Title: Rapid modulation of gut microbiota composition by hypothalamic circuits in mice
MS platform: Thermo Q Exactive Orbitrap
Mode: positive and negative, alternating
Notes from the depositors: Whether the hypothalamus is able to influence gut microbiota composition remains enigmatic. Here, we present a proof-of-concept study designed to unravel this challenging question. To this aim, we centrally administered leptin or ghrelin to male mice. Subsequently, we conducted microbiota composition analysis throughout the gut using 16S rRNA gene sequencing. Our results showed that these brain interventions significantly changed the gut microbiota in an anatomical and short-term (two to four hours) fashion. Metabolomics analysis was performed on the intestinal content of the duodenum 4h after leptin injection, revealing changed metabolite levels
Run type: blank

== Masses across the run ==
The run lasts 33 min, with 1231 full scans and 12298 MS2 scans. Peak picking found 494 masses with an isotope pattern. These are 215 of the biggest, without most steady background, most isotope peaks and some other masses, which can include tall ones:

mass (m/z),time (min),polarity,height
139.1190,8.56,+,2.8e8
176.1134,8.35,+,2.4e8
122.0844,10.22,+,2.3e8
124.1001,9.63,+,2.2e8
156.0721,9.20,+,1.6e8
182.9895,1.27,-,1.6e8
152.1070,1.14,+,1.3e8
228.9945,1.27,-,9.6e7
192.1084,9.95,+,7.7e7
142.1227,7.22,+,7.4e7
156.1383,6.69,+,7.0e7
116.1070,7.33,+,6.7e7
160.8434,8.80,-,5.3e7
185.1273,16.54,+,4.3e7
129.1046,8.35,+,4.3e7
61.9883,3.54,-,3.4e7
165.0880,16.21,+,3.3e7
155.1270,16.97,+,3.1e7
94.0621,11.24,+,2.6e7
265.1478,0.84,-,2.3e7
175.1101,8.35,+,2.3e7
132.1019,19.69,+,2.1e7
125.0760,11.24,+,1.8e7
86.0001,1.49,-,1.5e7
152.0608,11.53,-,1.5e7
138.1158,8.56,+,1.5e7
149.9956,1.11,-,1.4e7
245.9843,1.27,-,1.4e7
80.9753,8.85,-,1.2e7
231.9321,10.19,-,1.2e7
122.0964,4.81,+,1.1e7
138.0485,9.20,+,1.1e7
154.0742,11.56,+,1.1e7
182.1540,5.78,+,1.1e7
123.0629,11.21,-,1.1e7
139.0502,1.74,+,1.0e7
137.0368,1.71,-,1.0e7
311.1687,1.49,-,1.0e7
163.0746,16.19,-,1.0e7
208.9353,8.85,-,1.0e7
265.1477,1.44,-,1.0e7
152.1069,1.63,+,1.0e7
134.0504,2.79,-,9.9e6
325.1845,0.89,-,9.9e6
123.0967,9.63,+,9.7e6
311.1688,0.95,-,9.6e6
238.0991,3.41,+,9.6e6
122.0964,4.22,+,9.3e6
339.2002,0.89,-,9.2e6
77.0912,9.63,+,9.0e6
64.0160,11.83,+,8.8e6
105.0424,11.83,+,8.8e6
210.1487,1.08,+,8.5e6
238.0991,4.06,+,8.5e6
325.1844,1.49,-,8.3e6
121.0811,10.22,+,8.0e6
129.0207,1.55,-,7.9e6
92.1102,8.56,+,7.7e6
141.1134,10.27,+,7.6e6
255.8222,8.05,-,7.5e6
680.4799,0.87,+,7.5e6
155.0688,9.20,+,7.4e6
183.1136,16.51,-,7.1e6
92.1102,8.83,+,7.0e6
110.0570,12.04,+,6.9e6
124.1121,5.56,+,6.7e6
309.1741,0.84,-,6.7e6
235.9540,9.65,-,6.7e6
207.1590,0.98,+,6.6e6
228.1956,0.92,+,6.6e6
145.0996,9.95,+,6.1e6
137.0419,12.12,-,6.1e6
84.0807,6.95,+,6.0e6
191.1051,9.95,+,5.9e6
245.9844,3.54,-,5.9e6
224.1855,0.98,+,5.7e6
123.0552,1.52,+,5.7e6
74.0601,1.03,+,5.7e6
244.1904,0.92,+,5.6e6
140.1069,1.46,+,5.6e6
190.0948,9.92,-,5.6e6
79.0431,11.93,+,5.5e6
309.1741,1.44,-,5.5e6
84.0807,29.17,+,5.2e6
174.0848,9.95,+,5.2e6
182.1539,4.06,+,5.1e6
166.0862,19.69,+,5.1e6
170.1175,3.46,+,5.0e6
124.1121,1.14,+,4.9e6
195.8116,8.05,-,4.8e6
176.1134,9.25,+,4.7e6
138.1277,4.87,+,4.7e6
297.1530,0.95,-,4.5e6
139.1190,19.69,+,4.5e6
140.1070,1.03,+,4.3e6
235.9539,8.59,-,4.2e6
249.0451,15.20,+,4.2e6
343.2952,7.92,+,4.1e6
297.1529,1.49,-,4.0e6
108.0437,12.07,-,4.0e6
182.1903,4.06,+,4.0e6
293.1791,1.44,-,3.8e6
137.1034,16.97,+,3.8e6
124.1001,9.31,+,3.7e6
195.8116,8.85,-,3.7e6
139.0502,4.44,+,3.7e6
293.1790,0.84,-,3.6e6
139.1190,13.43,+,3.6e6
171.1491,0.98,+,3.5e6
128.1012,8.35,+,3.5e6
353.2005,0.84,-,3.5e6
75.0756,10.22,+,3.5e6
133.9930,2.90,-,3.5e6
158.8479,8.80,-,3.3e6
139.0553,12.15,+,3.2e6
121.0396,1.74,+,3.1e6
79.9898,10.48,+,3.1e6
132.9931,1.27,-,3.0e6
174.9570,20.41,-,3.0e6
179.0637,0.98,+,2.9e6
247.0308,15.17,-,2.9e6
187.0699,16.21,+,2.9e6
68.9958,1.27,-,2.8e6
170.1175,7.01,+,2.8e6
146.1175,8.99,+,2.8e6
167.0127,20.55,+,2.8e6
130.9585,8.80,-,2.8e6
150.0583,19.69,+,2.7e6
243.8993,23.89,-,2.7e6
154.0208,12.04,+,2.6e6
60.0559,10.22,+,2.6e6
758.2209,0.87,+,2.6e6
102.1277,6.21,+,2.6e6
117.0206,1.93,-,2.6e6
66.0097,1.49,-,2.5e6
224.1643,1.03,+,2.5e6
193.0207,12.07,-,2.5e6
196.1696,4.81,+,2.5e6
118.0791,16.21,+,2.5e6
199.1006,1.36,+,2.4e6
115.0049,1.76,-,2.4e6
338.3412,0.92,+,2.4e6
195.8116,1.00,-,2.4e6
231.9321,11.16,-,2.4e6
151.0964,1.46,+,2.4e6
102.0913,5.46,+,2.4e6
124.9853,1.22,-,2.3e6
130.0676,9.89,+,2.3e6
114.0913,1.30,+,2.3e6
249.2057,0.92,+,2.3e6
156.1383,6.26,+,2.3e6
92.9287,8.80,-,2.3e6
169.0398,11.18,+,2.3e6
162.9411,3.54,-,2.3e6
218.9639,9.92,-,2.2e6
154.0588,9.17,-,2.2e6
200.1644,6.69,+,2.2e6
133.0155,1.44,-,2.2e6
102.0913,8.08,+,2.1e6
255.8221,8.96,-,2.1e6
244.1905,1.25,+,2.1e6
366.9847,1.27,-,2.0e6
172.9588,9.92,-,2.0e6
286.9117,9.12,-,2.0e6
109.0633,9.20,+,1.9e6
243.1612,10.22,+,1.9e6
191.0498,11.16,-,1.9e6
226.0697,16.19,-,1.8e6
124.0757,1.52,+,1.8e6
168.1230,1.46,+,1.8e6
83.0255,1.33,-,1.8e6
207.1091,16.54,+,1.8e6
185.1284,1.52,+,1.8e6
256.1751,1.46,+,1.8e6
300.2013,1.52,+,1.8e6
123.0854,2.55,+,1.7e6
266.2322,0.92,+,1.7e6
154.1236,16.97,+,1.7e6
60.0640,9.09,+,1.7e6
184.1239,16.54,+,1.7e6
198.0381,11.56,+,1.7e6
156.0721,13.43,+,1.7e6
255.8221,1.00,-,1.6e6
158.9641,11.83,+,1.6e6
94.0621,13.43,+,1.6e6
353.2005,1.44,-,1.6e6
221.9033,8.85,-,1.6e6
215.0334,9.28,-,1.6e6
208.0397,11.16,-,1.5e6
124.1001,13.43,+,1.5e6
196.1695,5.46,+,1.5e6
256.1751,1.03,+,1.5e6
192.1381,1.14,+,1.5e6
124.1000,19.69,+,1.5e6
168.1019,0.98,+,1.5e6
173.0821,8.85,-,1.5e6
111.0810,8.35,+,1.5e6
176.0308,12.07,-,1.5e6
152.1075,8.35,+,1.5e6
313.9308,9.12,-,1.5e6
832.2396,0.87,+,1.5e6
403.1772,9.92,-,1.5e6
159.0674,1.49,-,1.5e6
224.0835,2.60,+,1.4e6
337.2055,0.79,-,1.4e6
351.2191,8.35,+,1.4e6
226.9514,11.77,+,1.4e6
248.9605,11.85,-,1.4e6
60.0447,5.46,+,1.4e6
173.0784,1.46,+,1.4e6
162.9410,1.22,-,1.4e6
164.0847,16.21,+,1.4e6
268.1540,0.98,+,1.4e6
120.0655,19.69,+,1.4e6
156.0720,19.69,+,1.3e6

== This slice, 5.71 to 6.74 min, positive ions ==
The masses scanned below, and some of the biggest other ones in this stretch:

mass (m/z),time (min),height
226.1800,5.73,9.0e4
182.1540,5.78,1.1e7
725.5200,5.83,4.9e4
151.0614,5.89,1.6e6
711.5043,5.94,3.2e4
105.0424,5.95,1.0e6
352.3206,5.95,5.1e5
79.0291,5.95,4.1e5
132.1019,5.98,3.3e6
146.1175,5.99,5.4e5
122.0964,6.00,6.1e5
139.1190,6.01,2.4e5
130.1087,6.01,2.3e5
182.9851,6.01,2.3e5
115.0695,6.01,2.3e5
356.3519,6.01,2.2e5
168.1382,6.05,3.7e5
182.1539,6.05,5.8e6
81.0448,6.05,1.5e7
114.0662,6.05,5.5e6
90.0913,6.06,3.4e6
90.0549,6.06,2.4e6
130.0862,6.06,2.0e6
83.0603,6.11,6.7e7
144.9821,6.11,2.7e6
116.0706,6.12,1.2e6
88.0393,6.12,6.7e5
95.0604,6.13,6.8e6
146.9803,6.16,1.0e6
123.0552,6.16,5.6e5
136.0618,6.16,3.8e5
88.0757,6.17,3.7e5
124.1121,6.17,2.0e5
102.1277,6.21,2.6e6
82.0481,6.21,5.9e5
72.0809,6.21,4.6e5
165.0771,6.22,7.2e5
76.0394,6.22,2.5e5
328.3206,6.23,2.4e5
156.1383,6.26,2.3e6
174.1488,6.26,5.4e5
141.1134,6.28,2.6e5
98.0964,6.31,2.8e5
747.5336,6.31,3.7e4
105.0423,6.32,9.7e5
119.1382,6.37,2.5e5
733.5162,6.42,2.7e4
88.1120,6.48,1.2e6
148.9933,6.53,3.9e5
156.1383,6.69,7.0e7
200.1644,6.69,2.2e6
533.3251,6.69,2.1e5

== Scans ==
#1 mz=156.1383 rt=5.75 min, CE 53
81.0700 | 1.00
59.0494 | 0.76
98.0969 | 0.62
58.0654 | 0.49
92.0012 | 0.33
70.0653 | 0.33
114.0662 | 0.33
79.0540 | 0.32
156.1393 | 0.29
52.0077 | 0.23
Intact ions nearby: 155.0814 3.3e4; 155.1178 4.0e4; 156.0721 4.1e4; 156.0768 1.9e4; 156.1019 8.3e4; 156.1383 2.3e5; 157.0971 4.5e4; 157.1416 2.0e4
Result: Composition C9H18NO+; not identified further.
Chance of each structure for C9H17NO [M+H]+: CC1COC2CCCCC2N1: 0.15; CC1CNC2CCCCC2O1: 0.04; 2-methyl-1-oxa-4-azaspiro[4.5]decane, CC1CNC2(CCCCC2)O1: 0.03; something else: 0.78
Peak assignments: m/z 58.0654 C3H8N+; m/z 59.0494 C3H7O+; m/z 70.0653 C4H8N+; m/z 79.0540 C6H7+; m/z 81.0700 C6H9+; m/z 98.0969 C6H12N+; m/z 156.1393 precursor

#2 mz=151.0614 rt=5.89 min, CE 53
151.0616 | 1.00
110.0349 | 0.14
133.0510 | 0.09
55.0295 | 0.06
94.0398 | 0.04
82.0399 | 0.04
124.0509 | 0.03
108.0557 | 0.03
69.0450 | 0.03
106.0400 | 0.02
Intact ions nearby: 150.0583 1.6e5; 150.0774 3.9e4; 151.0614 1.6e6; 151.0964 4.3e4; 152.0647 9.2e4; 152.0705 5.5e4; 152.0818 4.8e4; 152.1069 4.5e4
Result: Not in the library, but it fragments like Hypoxanthine (O=c1[nH]cnc2[nH]cnc12) offset by +14.0157 = +CH2. That gives C6H6N4O ([M+H]+). The formula is firmer than the structure.
Peak assignments: m/z 55.0295 C2H3N2+; m/z 69.0450 C3H5N2+; m/z 82.0399 C3H4N3+; m/z 94.0398 C4H4N3+; m/z 106.0400 C5H4N3+; m/z 108.0557 C5H6N3+; m/z 110.0349 C4H4N3O+; m/z 124.0509 C5H6N3O+; m/z 133.0510 C6H5N4+; m/z 151.0616 precursor

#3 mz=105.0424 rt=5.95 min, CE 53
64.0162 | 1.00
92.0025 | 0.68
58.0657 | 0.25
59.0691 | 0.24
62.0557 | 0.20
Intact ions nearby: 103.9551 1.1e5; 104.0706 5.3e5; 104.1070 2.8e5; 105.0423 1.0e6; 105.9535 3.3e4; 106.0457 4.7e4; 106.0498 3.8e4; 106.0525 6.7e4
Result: Composition C4H6N2Na+; not identified further. This ion alone may not settle the call.

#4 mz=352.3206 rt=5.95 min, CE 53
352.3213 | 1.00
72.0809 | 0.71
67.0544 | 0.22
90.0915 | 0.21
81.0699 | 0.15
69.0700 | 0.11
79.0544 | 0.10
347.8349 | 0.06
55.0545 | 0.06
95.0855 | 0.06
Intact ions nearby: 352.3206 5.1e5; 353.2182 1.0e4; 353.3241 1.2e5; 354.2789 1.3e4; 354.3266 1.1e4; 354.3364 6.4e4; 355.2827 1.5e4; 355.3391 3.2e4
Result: Tentatively 2-(dimethylamino)ethyl (9Z,12Z)-octadeca-9,12-dienoate, CCCCCC=CCC=CCCCCCCCC(=O)OCCN(C)C or a related isomer (C22H41NO2, [M+H]+). Class: Fatty Acyls.
Peak assignments: m/z 55.0545 C4H7+; m/z 67.0544 C5H7+; m/z 69.0700 C5H9+; m/z 72.0809 C4H10N+; m/z 79.0544 C6H7+; m/z 81.0699 C6H9+; m/z 90.0915 C4H12NO+; m/z 95.0855 C7H11+; m/z 352.3213 precursor

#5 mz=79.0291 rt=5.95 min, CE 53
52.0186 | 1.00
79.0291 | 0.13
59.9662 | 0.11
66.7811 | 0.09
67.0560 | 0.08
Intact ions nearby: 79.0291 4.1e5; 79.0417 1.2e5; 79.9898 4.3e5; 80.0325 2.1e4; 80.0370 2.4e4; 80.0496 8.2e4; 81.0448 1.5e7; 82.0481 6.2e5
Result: Ion C4H3N2+, likely [M+H]+ of C4H2N2; structure open.
Chance of each structure for C4H2N2 [M+H]+: fumaronitrile, N#CC=CC#N: 0.15; something else: 0.85
Peak assignments: m/z 52.0186 C3H2N+; m/z 79.0291 precursor

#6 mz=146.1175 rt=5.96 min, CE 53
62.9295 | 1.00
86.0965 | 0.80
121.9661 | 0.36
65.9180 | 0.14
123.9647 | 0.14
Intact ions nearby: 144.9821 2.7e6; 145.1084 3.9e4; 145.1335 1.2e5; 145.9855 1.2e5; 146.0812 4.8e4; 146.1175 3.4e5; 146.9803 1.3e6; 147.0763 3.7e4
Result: Composition C7H16NO2+; not identified further. Some main peaks are unassigned, so the spectrum may be mixed.

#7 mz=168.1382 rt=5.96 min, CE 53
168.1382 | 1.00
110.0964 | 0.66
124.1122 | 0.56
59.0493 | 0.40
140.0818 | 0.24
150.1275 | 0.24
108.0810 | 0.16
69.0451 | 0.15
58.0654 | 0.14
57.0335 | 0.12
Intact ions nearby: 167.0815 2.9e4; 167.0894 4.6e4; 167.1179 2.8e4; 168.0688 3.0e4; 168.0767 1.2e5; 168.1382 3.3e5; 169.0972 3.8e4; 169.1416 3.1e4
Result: Composition C10H18NO+; not identified further.
Peak assignments: m/z 57.0335 C3H5O+; m/z 58.0654 C3H8N+; m/z 59.0493 C3H7O+; m/z 108.0810 C7H10N+; m/z 110.0964 C7H12N+; m/z 124.1122 C8H14N+; m/z 150.1275 C10H16N+; m/z 168.1382 precursor

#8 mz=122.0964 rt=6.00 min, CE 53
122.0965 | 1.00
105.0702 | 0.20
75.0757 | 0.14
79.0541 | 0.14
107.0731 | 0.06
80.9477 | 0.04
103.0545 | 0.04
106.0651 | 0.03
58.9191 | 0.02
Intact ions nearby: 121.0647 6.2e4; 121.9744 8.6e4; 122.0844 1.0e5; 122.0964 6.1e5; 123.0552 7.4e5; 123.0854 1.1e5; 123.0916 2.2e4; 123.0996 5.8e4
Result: [M+H]+ of C8H11N; best candidate, uncertain: Phenethylamine, NCCc1ccccc1.
Chance of each structure for C8H11N [M+H]+: Phenethylamine, NCCc1ccccc1: 0.56; Phenylethylamine, CC(N)c1ccccc1: 0.03; something else: 0.41
Peak assignments: m/z 79.0541 C6H7+; m/z 105.0702 C8H9+; m/z 106.0651 C7H8N+; m/z 122.0965 precursor

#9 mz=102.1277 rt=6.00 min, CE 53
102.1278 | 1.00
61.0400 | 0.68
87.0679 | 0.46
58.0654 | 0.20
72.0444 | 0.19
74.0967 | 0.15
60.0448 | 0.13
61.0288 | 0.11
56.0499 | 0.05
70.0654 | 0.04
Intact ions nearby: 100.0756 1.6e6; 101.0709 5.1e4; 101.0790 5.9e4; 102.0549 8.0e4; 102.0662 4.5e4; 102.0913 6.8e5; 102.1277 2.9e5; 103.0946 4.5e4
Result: Composition C6H16N+; not identified further. The spectrum may be mixed.

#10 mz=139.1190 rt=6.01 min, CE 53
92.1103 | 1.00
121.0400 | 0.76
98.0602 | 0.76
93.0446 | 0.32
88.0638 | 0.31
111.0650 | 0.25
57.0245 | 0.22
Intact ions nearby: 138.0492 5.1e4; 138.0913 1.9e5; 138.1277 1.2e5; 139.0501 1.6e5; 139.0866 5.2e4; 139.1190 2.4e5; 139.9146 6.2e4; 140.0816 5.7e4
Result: Unassigned. The spectrum may be mixed.

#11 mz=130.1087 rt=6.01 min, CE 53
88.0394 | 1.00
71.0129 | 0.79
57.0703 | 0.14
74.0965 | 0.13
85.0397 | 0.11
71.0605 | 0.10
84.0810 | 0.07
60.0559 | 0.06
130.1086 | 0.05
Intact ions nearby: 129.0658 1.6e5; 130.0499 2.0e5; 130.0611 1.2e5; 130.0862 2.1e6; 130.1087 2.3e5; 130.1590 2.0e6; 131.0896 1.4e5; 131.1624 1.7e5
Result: Ion C4H12N5+, likely [M+H]+ of C4H11N5; structure open. Some main peaks are unassigned, so the spectrum may be mixed. The spectrum may be mixed.

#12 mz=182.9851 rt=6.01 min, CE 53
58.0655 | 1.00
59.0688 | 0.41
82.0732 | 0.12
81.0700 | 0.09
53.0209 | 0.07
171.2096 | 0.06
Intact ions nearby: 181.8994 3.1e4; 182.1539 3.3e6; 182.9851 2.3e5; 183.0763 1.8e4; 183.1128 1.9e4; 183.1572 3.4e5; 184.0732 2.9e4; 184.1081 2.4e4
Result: Likely inorganic or metal-containing ion. A better scan would help confirm this. The spectrum may be mixed.

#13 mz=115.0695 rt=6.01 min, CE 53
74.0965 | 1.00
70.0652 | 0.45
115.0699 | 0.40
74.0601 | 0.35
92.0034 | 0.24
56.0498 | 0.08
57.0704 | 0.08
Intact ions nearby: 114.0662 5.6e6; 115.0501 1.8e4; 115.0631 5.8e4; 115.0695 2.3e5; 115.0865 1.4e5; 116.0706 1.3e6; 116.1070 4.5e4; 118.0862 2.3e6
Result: Best ion formula, uncertain: C4H8N3O+. What was isolated is the M+1 isotope of that ion. The spectrum may be mixed.

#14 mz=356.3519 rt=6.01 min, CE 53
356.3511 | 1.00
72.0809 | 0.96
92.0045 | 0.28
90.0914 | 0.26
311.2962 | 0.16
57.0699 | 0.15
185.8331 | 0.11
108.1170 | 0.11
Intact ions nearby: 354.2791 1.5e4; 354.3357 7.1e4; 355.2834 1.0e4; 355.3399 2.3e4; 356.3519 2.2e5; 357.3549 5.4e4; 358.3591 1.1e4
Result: Ion C22H46NO2+, likely [M+H]+ of C22H45NO2; structure open.
Chance of each structure for C22H45NO2 [M+H]+: 2-(dimethylamino)ethyl octadecanoate, CCCCCCCCCCCCCCCCCC(=O)OCCN(C)C: 0.28; 1-(dimethylamino)ethyl octadecanoate, CCCCCCCCCCCCCCCCCC(=O)OC(C)N(C)C: 0.04; something else: 0.68
Peak assignments: m/z 57.0699 C4H9+; m/z 72.0809 C4H10N+; m/z 90.0914 C4H12NO+; m/z 356.3511 precursor

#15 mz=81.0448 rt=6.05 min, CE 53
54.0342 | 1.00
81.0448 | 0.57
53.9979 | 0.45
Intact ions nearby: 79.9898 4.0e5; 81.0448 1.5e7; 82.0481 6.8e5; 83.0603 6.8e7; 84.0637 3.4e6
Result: Ion C4H5N2+, likely [M+H]+ of C4H4N2; structure open.
Chance of each structure for C4H4N2 [M+H]+: Pyrimidine, c1cncnc1: 0.35; Pyrazine, c1cnccn1: 0.11; Pyridazine, c1ccnnc1: 0.05; something else: 0.49
Peak assignments: m/z 54.0342 C3H4N+; m/z 81.0448 precursor

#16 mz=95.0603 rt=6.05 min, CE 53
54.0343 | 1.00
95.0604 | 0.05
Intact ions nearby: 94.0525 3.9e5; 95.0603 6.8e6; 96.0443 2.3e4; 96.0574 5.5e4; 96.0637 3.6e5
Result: Composition C5H7N2+; not identified further.
Peak assignments: m/z 54.0343 C3H4N+; m/z 95.0604 precursor

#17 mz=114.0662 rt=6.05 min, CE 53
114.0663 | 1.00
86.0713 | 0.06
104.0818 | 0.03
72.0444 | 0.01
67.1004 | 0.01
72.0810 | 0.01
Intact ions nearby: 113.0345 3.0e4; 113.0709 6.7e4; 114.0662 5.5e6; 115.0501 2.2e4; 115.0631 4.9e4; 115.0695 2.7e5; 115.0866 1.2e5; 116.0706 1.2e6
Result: Ion C4H8N3O+, likely [M+H]+ of C4H7N3O; structure open.
Chance of each structure for C4H7N3O [M+H]+: Creatinine, Cn1cc(O)nc1N: 0.18; something else: 0.82
Peak assignments: m/z 72.0444 C3H6NO+; m/z 86.0713 C3H8N3+; m/z 114.0663 precursor

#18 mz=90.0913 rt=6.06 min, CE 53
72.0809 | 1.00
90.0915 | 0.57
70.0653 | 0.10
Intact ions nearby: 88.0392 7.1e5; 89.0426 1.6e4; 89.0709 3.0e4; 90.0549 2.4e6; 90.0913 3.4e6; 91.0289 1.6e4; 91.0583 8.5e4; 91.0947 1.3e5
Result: [M+H]+ of C4H11NO, probably Dimethylethanolamine, CN(C)CCO.
Chance of each structure for C4H11NO [M+H]+: Dimethylethanolamine, CN(C)CCO: 0.77; something else: 0.23
Peak assignments: m/z 72.0809 C4H10N+; m/z 90.0915 precursor

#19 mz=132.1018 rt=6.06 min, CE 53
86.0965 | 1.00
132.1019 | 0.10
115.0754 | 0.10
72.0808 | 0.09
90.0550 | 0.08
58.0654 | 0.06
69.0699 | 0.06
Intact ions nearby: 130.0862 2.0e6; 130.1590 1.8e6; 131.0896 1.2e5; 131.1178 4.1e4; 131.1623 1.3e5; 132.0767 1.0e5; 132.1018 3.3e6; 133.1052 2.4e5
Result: Tentatively Leucine, CC(C)CC(N)C(=O)O or a related isomer (C6H13NO2, [M+H]+).
Chance of each structure for C6H13NO2 [M+H]+: Leucine, CC(C)CC(N)C(=O)O: 0.28; Isoleucine, CCC(C)C(N)C(=O)O: 0.09; something else: 0.63
Peak assignments: m/z 58.0654 C3H8N+; m/z 69.0699 C5H9+; m/z 72.0808 C4H10N+; m/z 86.0965 C5H12N+; m/z 90.0550 C3H8NO2+; m/z 115.0754 C6H11O2+; m/z 132.1019 precursor

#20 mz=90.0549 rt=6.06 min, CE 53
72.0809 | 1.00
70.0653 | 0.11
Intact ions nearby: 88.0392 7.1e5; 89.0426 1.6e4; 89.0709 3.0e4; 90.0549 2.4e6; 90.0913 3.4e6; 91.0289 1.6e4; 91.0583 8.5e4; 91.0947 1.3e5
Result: Composition C3H8NO2+; not identified further. Some main peaks are unassigned, so the spectrum may be mixed. The spectrum may be mixed.

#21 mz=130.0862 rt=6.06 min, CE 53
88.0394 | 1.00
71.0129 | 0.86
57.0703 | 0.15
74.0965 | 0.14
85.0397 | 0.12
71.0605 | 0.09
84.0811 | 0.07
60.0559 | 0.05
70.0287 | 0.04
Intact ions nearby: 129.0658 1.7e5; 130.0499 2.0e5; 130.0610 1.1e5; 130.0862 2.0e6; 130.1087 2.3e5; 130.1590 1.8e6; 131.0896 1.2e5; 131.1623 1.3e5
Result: Ion C6H12NO2+, likely [M+H]+ of C6H11NO2; structure open.
Chance of each structure for C6H11NO2 [M+H]+: CC(C)NC(=O)C=CO (in silico): 0.09; 3-propoxyprop-2-enamide, CCCOC=CC(N)=O: 0.03; 3-hydroxy-N-propylprop-2-enamide, CCCNC(=O)C=CO: 0.03; something else: 0.85
Peak assignments: m/z 57.0703 C4H9+; m/z 70.0287 C3H4NO+; m/z 71.0129 C3H3O2+; m/z 74.0965 C4H12N+; m/z 84.0811 C5H10N+; m/z 88.0394 C3H6NO2+

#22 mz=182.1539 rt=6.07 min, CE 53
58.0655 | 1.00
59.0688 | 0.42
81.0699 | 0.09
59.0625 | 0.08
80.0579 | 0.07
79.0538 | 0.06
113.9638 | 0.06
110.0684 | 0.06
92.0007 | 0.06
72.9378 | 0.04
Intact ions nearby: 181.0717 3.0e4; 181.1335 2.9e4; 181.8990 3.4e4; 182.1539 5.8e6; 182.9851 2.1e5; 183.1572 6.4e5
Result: Ion C11H20NO+, likely [M+H]+ of C11H19NO; structure open.
Peak assignments: m/z 58.0655 C3H8N+; m/z 79.0538 C6H7+; m/z 81.0699 C6H9+

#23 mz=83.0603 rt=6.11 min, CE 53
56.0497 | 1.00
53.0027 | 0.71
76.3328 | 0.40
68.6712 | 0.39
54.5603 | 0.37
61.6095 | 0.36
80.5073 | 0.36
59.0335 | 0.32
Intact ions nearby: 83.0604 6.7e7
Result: Ion C4H7N2+, likely [M+H]+ of C4H6N2; structure open. Some main peaks are unassigned, so the spectrum may be mixed.

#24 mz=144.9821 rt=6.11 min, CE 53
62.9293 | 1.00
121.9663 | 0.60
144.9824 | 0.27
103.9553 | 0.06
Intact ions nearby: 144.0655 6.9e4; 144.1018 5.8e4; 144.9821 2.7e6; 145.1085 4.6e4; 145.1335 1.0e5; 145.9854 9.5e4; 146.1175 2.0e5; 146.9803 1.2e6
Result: Likely inorganic or metal-containing ion.

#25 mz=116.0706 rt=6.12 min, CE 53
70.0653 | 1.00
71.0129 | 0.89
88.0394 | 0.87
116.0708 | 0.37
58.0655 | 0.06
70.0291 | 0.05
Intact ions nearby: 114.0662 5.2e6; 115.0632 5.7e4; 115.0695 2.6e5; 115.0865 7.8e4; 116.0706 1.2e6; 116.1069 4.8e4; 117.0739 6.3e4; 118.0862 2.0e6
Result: Ion C5H10NO2+, likely [M+H]+ of C5H9NO2; structure open.
Peak assignments: m/z 58.0655 C3H8N+; m/z 70.0291 C3H4NO+; m/z 70.0653 C4H8N+; m/z 71.0129 C3H3O2+; m/z 88.0394 C3H6NO2+; m/z 116.0708 precursor

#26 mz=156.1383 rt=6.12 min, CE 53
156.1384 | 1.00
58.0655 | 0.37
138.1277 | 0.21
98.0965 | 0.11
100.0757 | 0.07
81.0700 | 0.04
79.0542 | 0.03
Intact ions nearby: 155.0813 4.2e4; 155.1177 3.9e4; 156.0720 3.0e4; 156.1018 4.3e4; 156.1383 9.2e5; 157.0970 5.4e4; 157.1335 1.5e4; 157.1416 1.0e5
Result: Ion C9H18NO+, likely [M+H]+ of C9H17NO; structure open.
Chance of each structure for C9H17NO [M+H]+: Triacetonamine, CC1(C)CC(=O)CC(C)(C)N1: 0.19; something else: 0.81
Peak assignments: m/z 58.0655 C3H8N+; m/z 79.0542 C6H7+; m/z 81.0700 C6H9+; m/z 98.0965 C6H12N+; m/z 100.0757 C5H10NO+; m/z 138.1277 C9H16N+; m/z 156.1384 precursor

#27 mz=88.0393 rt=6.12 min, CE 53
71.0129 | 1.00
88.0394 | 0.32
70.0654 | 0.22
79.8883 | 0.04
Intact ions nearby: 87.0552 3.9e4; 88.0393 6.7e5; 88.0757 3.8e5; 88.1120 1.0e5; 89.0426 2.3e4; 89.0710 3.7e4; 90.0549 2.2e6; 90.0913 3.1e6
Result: Composition C3H6NO2+; not identified further.
Peak assignments: m/z 71.0129 C3H3O2+; m/z 88.0394 precursor

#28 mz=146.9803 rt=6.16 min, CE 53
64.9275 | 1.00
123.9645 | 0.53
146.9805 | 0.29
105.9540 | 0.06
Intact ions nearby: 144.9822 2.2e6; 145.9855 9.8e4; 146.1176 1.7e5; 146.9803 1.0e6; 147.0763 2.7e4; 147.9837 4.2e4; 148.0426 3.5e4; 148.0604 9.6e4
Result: Likely inorganic or metal-containing ion.

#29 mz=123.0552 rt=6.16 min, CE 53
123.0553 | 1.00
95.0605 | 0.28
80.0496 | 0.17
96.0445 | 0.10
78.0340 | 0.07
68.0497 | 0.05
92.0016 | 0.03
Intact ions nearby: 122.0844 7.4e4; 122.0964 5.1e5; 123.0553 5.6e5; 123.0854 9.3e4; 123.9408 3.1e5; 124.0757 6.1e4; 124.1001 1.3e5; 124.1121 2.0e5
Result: [M+H]+ of C6H6N2O, probably Nicotinamide, NC(=O)c1cccnc1. A better scan would help confirm this.
Chance of each structure for C6H6N2O [M+H]+: Nicotinamide, NC(=O)c1cccnc1: 0.87; something else: 0.13
Peak assignments: m/z 68.0497 C4H6N+; m/z 78.0340 C5H4N+; m/z 80.0496 C5H6N+; m/z 95.0605 C5H7N2+; m/z 96.0445 C5H6NO+; m/z 123.0553 precursor

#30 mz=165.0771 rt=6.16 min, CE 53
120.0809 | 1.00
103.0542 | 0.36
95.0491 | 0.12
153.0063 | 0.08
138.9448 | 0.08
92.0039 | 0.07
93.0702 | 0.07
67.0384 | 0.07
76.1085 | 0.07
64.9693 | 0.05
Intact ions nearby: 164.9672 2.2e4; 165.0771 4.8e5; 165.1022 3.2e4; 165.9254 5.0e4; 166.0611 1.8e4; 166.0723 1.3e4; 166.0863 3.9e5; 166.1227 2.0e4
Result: Composition C7H9N4O+; not identified further. A better scan would help confirm this. Some main peaks are unassigned, so the spectrum may be mixed.

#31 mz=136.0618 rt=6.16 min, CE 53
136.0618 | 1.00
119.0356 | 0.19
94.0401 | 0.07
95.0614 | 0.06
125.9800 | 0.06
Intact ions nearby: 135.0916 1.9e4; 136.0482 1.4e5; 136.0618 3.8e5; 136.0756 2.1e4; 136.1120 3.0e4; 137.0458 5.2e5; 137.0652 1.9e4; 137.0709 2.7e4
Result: Composition C5H6N5+; not identified further.
Peak assignments: m/z 94.0401 C4H4N3+; m/z 119.0356 C5H3N4+; m/z 136.0618 precursor

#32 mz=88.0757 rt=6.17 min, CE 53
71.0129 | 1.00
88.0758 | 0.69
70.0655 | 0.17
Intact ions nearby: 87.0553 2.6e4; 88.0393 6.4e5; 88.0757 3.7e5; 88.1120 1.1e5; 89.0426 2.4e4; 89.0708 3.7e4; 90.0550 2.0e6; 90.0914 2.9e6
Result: Composition C4H10NO+; not identified further. A better scan would help confirm this. The spectrum may be mixed.

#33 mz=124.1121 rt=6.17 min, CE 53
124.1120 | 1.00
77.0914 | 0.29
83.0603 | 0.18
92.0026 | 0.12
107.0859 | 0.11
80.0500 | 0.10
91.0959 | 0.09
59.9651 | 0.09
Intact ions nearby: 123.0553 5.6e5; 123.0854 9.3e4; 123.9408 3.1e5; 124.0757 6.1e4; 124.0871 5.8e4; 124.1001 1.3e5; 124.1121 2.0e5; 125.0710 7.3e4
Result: Composition C8H14N+; not identified further. A better scan would help confirm this. The spectrum may be mixed.

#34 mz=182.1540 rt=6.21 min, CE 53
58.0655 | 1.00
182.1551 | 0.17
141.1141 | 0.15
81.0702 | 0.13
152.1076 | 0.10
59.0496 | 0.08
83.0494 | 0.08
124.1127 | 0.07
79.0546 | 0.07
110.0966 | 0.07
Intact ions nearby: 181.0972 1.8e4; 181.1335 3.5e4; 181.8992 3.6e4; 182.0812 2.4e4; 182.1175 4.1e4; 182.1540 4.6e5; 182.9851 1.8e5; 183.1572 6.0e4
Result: Composition C11H20NO+; not identified further.
Peak assignments: m/z 58.0655 C3H8N+; m/z 59.0496 C3H7O+; m/z 79.0546 C6H7+; m/z 81.0702 C6H9+; m/z 83.0494 C5H7O+; m/z 110.0966 C7H12N+; m/z 124.1127 C8H14N+; m/z 152.1076 C9H14NO+; m/z 182.1551 precursor

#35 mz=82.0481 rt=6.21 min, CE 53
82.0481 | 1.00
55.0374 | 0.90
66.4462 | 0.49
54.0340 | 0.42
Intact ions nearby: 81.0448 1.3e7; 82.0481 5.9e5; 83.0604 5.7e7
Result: Composition C4H5N2+; not identified further. What was isolated is the M+1 isotope of that ion.

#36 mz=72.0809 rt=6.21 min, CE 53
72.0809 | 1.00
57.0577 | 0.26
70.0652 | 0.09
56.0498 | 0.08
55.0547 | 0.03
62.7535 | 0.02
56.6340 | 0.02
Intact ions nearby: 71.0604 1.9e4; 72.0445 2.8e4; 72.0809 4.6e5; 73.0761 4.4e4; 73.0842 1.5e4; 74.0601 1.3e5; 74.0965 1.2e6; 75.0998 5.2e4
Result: Composition C4H10N+; not identified further.
Peak assignments: m/z 55.0547 C4H7+; m/z 56.0498 C3H6N+; m/z 72.0809 precursor

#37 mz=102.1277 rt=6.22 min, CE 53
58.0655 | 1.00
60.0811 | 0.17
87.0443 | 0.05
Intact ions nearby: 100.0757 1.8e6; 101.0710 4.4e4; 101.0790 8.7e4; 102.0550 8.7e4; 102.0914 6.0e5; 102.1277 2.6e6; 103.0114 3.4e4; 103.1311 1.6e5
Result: Ion C6H16N+, likely [M+H]+ of C6H15N; structure open.
Chance of each structure for C6H15N [M+H]+: 1,3-Dimethylbutylamine, CC(C)CC(C)N: 0.32; 4-methylpentan-1-amine, CC(C)CCCN: 0.08; Dipropylamine, CCCNCCC: 0.06; something else: 0.54
Peak assignments: m/z 58.0655 C3H8N+; m/z 60.0811 C3H10N+

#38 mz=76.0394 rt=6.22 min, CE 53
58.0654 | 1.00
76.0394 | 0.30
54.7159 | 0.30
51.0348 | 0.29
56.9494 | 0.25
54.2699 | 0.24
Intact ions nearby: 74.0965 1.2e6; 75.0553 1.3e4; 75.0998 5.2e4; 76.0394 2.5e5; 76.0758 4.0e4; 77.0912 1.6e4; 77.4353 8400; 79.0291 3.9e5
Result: Best ion formula, uncertain: C2H6NO2+. Some main peaks are unassigned, so the spectrum may be mixed.

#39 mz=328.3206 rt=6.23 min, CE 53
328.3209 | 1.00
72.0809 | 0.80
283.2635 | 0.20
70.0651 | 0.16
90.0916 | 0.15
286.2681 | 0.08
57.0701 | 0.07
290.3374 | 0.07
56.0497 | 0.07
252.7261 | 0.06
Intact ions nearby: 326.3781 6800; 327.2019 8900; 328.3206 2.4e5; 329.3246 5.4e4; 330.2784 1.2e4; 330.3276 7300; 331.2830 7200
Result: Ion C20H42NO2+, likely [M+H]+ of C20H41NO2; structure open.
Chance of each structure for C20H41NO2 [M+H]+: 2-(dimethylamino)ethyl hexadecanoate, CCCCCCCCCCCCCCCC(=O)OCCN(C)C: 0.16; 1-(dimethylamino)ethyl hexadecanoate, CCCCCCCCCCCCCCCC(=O)OC(C)N(C)C: 0.09; something else: 0.75
Peak assignments: m/z 56.0497 C3H6N+; m/z 57.0701 C4H9+; m/z 70.0651 C4H8N+; m/z 72.0809 C4H10N+; m/z 90.0916 C4H12NO+; m/z 283.2635 C18H35O2+; m/z 328.3209 precursor

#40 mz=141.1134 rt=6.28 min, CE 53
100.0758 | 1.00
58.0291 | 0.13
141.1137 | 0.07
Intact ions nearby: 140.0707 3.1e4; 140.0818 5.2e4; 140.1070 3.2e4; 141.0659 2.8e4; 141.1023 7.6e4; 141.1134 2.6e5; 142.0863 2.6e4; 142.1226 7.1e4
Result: Best ion formula, uncertain: C6H13N4+. A better scan would help confirm this.

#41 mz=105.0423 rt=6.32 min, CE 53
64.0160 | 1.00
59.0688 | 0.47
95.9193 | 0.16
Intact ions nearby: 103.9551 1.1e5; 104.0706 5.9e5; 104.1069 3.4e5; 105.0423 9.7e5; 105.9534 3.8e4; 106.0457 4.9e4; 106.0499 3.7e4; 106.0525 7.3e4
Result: Best ion formula, uncertain: C4H6N2Na+. This ion alone may not settle the call.
Peak assignments: m/z 64.0160 C2H3NNa+

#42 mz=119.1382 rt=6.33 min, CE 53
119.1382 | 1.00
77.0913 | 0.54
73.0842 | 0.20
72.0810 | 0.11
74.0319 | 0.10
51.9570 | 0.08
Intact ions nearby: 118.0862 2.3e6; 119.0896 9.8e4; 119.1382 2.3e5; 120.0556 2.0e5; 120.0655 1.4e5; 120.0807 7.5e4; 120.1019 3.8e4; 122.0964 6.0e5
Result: Losses from the precursor: C3H6 to 77.0913.

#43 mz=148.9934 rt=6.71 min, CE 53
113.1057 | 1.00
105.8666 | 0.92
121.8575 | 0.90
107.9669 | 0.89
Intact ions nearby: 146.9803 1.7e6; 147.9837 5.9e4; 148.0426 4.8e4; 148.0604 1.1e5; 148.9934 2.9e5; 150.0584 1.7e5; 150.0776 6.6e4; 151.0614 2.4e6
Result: Likely inorganic or metal-containing ion.

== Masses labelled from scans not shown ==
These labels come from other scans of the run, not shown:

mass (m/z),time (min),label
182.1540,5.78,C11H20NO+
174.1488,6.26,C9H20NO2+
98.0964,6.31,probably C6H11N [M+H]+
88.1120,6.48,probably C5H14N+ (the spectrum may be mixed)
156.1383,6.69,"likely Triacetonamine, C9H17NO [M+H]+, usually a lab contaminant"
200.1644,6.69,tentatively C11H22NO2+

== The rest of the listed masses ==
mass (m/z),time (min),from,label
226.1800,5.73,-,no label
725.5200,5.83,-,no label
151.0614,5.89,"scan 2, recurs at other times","probably C6H6N4O [M+H]+ (perhaps background, or a peak's tail)"
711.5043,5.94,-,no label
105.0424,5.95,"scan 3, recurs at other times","probably C4H6N2Na+ (perhaps background, or a peak's tail)"
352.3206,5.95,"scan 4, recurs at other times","tentatively 2-(dimethylamino)ethyl (9Z,12Z)-octadeca-9,12-dienoate or an isomer, C22H41NO2 [M+H]+ (perhaps background, or a peak's tail)"
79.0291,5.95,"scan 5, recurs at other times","probably C4H2N2 [M+H]+ (perhaps background, or a peak's tail)"
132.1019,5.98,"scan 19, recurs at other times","tentatively Leucine or an isomer, C6H13NO2 [M+H]+ (perhaps background, or a peak's tail)"
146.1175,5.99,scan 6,probably C7H16NO2+ (the spectrum may be mixed)
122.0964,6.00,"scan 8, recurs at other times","tentatively Phenethylamine, C8H11N [M+H]+ (perhaps background, or a peak's tail)"
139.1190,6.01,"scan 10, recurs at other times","no label (perhaps background, or a peak's tail)"
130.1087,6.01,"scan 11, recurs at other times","probably C4H11N5 [M+H]+ (the spectrum may be mixed) (perhaps background, or a peak's tail)"
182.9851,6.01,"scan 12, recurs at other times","probably an inorganic or metal-containing ion (perhaps background, or a peak's tail)"
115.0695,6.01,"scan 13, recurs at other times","perhaps an isotope peak of C4H8N3O+ (perhaps background, or a peak's tail)"
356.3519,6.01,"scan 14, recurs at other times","probably C22H45NO2 [M+H]+ (perhaps background, or a peak's tail)"
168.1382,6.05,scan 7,C10H18NO+
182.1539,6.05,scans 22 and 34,probably C11H19NO [M+H]+
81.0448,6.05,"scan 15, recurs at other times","probably C4H4N2 [M+H]+ (perhaps background, or a peak's tail)"
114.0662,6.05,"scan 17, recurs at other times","probably C4H7N3O [M+H]+ (perhaps background, or a peak's tail)"
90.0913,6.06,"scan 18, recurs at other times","likely Dimethylethanolamine, C4H11NO [M+H]+ (perhaps background, or a peak's tail)"
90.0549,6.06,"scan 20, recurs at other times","probably C3H8NO2+ (the spectrum may be mixed) (perhaps background, or a peak's tail)"
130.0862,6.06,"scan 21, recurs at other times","probably C6H11NO2 [M+H]+ (perhaps background, or a peak's tail)"
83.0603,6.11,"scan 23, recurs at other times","probably C4H6N2 [M+H]+ (the spectrum may be mixed) (perhaps background, or a peak's tail)"
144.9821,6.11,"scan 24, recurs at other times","probably an inorganic or metal-containing ion (perhaps background, or a peak's tail)"
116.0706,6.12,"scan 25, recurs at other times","probably C5H9NO2 [M+H]+ (perhaps background, or a peak's tail)"
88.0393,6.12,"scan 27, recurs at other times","C3H6NO2+ (perhaps background, or a peak's tail)"
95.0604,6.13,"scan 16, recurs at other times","C5H7N2+ (perhaps background, or a peak's tail)"
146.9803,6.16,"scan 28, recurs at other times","probably an inorganic or metal-containing ion (perhaps background, or a peak's tail)"
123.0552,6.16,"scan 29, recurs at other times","likely Nicotinamide, C6H6N2O [M+H]+ (perhaps background, or a peak's tail)"
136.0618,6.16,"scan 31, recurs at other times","C5H6N5+ (perhaps background, or a peak's tail)"
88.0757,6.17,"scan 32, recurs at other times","probably C4H10NO+ (the spectrum may be mixed) (perhaps background, or a peak's tail)"
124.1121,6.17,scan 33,probably C8H14N+ (the spectrum may be mixed)
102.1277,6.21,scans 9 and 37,probably C6H15N [M+H]+
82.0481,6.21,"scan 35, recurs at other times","perhaps an isotope peak of C4H5N2+ (perhaps background, or a peak's tail)"
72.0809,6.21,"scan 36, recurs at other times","C4H10N+ (perhaps background, or a peak's tail)"
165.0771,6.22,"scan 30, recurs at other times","probably C7H9N4O+ (the spectrum may be mixed) (perhaps background, or a peak's tail)"
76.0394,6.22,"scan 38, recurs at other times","tentatively C2H6NO2+ (the spectrum may be mixed) (perhaps background, or a peak's tail)"
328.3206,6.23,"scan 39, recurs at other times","probably C20H41NO2 [M+H]+ (perhaps background, or a peak's tail)"
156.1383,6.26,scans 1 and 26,probably C9H17NO [M+H]+
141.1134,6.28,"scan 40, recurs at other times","tentatively C6H13N4+ (perhaps background, or a peak's tail)"
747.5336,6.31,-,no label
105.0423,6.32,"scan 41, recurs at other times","tentatively C4H6N2Na+ (perhaps background, or a peak's tail)"
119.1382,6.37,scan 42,no label
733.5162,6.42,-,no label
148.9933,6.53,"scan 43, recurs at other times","probably an inorganic or metal-containing ion (perhaps background, or a peak's tail)"
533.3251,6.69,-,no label